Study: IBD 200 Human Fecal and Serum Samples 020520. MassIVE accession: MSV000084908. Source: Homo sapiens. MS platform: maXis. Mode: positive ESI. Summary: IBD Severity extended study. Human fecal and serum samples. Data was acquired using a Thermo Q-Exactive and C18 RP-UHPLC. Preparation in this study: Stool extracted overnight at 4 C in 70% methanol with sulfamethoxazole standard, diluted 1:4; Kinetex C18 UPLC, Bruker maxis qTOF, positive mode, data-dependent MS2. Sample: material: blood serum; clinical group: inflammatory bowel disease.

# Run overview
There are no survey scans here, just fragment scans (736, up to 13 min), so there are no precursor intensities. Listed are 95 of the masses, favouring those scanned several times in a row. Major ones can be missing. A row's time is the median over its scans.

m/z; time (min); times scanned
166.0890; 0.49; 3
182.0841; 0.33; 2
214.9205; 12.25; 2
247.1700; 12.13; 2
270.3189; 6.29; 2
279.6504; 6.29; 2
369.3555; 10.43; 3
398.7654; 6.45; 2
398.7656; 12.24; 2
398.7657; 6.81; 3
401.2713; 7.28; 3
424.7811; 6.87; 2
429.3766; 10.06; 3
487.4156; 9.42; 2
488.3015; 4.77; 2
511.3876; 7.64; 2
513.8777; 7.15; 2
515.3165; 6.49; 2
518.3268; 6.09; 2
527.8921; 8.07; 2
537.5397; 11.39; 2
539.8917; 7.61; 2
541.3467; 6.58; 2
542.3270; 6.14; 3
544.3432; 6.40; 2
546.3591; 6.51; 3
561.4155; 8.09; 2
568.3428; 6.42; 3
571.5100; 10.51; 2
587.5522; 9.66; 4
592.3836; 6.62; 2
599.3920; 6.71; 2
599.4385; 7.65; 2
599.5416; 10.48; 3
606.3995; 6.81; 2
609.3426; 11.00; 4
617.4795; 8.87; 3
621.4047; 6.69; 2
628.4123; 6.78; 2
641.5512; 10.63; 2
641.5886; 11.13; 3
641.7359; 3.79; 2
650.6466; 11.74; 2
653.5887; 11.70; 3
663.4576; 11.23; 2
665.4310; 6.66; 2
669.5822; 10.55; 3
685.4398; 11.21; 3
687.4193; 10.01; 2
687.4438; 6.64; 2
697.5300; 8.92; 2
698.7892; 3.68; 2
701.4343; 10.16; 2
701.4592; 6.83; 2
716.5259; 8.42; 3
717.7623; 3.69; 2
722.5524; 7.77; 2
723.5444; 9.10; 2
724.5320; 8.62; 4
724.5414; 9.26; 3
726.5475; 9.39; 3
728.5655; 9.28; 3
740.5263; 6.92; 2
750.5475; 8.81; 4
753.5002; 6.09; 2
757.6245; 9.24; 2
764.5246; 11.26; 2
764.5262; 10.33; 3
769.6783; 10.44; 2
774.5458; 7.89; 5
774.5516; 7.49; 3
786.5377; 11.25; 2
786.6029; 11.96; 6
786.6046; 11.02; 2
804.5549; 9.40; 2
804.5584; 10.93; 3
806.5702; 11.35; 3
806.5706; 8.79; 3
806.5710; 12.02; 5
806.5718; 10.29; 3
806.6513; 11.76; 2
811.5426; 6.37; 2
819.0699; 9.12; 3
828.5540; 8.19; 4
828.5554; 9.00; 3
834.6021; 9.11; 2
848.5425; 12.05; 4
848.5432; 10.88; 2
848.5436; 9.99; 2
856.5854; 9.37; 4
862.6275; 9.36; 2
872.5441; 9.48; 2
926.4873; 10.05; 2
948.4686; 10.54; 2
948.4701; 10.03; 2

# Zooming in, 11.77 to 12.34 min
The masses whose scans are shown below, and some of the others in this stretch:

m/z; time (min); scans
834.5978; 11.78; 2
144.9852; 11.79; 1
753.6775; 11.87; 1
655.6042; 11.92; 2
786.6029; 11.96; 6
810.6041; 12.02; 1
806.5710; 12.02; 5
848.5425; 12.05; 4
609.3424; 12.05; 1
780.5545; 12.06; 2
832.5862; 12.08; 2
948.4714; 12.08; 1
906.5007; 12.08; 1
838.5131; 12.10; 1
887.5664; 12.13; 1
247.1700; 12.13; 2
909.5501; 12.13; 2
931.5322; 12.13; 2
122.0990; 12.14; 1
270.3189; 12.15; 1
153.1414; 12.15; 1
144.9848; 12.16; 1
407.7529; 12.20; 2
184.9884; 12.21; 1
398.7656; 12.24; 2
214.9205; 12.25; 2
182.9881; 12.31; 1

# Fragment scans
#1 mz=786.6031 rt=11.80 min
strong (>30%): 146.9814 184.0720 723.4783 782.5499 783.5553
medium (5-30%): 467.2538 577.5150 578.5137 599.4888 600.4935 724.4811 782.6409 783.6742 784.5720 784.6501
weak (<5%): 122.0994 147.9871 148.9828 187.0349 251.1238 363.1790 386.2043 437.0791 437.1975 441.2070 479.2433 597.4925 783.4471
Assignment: Ion formula C44H85NO8P+; adduct and structure open. A better scan would help confirm this. Some main peaks are unassigned, so the spectrum may be mixed.

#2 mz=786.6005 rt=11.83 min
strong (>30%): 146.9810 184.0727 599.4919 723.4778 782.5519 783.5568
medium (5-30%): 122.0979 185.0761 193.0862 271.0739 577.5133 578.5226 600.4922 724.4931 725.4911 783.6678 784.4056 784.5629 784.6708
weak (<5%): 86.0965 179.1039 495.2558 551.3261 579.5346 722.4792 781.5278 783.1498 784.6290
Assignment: Ion formula C44H85NO8P+; adduct and structure open.

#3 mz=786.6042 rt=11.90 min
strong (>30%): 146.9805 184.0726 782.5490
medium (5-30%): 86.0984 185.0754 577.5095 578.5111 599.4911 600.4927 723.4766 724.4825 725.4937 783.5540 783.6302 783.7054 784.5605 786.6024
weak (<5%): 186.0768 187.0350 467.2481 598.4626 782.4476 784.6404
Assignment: Ion formula C44H85NO8P+; adduct and structure open.

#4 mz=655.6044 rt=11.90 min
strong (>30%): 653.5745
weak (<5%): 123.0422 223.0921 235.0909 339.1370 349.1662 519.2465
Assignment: Best ion formula, uncertain: C42H80NaO3+. This ion alone may not settle the call.

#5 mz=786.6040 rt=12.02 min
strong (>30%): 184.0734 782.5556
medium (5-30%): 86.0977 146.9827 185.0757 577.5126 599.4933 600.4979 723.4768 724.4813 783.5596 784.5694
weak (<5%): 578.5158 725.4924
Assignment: Ion formula C44H85NO8P+; adduct and structure open. Some main peaks are unassigned, so the spectrum may be mixed.

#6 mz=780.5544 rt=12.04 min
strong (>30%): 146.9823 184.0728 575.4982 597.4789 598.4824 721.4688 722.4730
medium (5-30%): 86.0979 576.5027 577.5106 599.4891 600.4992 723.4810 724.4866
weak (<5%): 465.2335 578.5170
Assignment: Ion formula C42H80NNaO8P+; adduct and structure open. (p = 0.98).
Assigned peaks: m/z 146.9823 C2H5NaO4P+ | m/z 723.4810 C38H71NNaO8P+•

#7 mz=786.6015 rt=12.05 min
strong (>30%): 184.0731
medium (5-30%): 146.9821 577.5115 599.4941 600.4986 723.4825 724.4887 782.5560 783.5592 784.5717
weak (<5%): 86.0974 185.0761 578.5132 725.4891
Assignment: Ion formula C44H85NO8P+; adduct and structure open.

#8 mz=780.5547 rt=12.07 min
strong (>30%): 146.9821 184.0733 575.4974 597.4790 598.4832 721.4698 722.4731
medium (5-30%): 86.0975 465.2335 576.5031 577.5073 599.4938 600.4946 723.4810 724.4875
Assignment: Ion formula C42H80NNaO8P+; adduct and structure open. (p = 0.98). Likely class: Glycerophospholipids.
Assigned peaks: m/z 146.9821 C2H5NaO4P+ | m/z 723.4810 C38H71NNaO8P+• | m/z 724.4875 C38H72NNaO8P+ (C4H8 lost)

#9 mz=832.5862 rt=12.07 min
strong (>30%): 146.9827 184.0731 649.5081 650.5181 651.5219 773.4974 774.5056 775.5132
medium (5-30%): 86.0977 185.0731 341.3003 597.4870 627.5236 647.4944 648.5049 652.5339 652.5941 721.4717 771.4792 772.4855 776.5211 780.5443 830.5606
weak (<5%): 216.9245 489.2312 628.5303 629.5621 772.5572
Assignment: Best ion formula, uncertain: C46H84NNaO8P+. (p = 0.61).
Assigned peaks: m/z 146.9827 C2H5NaO4P+ | m/z 648.5049 C37H72NNaO4P+ | m/z 772.5572 C44H80NNaO6P+ (C2H4O2 lost) | m/z 774.5056 C42H74NNaO8P+ (C4H10 lost) | m/z 775.5132 C42H75NNaO8P+• | m/z 776.5211 C42H76NNaO8P+ (C4H8 lost)

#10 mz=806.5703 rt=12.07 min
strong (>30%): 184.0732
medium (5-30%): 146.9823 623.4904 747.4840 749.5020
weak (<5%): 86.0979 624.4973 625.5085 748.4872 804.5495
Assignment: Ion C46H81NO8P+, likely [M+H]+ of C46H80NO8P; structure open. (p = 0.93).
Assigned peaks: m/z 184.0732 C5H15NO4P+ | m/z 748.4872 C42H71NO8P+ (C4H10 lost)

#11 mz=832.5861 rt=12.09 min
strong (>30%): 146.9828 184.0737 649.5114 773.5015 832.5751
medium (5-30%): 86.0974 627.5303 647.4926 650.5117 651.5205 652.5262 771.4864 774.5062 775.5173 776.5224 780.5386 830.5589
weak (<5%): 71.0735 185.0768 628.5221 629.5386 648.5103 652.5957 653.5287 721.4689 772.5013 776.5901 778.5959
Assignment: Best ion formula, uncertain: C46H84NNaO8P+. (p = 0.61). Likely class: Glycerophospholipids.
Assigned peaks: m/z 86.0974 C5H12N+ | m/z 776.5224 C42H76NNaO8P+ (C4H8 lost) | m/z 832.5751 C46H84NNaO8P+ (precursor)

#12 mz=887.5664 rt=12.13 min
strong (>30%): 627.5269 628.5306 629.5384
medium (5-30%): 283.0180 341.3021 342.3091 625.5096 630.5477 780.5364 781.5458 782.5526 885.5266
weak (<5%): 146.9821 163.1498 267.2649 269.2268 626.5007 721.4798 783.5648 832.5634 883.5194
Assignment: Ion C47H84O13P+, likely [M+H]+ of C47H83O13P; structure open. (p = 0.94). Likely class: Glycerophospholipids.
Assigned peaks: m/z 269.2268 C20H29+

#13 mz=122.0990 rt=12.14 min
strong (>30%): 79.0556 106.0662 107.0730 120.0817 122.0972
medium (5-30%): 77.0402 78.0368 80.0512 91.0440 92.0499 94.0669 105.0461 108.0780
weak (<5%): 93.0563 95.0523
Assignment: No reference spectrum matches. Formula: undetermined. Precursor loses C3H6 to 80.0512, C2H7N to 77.0402. Small ions: 120.0817 C8H10N+. Possible markers: 120.0817 (phenylalanine immonium).

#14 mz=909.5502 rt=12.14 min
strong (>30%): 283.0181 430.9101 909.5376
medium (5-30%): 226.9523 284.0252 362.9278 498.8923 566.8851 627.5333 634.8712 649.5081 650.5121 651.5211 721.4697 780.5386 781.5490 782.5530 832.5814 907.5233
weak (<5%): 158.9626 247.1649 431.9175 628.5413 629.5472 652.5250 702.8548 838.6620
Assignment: Comes out with scan 12, and together they fit one molecule, C47H83O13P, as [M+H]+ there and [M+Na]+ here. Likely the lipid PI 38:4 (C47H83O13P, [M+Na]+). (p = 0.76).
Assigned peaks: m/z 283.0181 C6H13NaO9P+ | m/z 909.5376 C47H83NaO13P+ (precursor)

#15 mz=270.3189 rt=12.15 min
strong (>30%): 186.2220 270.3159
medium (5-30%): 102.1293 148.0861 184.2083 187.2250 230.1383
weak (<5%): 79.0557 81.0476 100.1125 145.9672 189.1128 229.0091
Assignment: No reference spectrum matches. Formula: undetermined.

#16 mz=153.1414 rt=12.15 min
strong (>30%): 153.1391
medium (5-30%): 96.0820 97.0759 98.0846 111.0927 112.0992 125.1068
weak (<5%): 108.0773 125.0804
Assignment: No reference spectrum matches. Formula: undetermined. Precursor loses C3H6 to 111.0927.

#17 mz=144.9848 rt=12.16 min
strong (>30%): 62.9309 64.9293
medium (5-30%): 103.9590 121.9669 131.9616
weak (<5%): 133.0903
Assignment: Reads as inorganic or metal-containing ion. (p = 0.80)

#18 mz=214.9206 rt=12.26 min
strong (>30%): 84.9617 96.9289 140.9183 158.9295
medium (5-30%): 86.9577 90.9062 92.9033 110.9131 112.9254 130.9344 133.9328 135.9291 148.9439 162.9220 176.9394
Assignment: Reads as inorganic or metal-containing ion. (p = 0.80)

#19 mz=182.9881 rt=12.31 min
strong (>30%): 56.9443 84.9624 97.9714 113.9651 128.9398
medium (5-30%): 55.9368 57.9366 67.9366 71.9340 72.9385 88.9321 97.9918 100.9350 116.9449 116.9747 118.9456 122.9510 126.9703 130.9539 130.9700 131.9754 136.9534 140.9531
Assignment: Reads as inorganic or metal-containing ion. (p = 0.80)

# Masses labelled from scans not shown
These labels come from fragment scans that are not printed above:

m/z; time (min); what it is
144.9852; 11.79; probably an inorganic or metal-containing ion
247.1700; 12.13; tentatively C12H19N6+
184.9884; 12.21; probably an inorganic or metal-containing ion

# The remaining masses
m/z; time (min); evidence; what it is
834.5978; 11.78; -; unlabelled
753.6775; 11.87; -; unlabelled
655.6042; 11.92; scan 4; tentatively C42H80NaO3+
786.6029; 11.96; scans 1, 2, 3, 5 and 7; probably C44H85NO8P+ (the spectrum may be mixed)
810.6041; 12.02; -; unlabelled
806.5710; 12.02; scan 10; probably C46H80NO8P [M+H]+
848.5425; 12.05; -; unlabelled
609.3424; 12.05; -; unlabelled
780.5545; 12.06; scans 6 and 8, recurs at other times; C42H80NNaO8P+ (perhaps background, or a peak's tail)
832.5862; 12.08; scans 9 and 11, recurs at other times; tentatively C46H84NNaO8P+ (perhaps background, or a peak's tail)
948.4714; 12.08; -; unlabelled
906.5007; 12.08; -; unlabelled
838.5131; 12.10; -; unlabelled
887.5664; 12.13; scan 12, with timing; probably [M+H]+ of the molecule that gives 909.5501 (likely PI 38:4)
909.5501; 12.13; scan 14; likely PI 38:4, C47H83O13P [M+Na]+
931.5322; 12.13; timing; probably [M+2Na-H]+ of the molecule that gives 909.5501 (likely PI 38:4)
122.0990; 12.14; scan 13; unlabelled
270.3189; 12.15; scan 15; unlabelled
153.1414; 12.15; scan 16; unlabelled
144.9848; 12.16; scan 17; probably an inorganic or metal-containing ion
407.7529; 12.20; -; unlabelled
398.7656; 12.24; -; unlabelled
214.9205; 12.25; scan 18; probably an inorganic or metal-containing ion
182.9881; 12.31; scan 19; probably an inorganic or metal-containing ion

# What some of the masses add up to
- At 12.13 min, 3 masses probably come from one molecule, likely PI 38:4 (C47H83O13P): 909.5501 [M+Na]+, 887.5664 [M+H]+ and 931.5322 [M+2Na-H]+.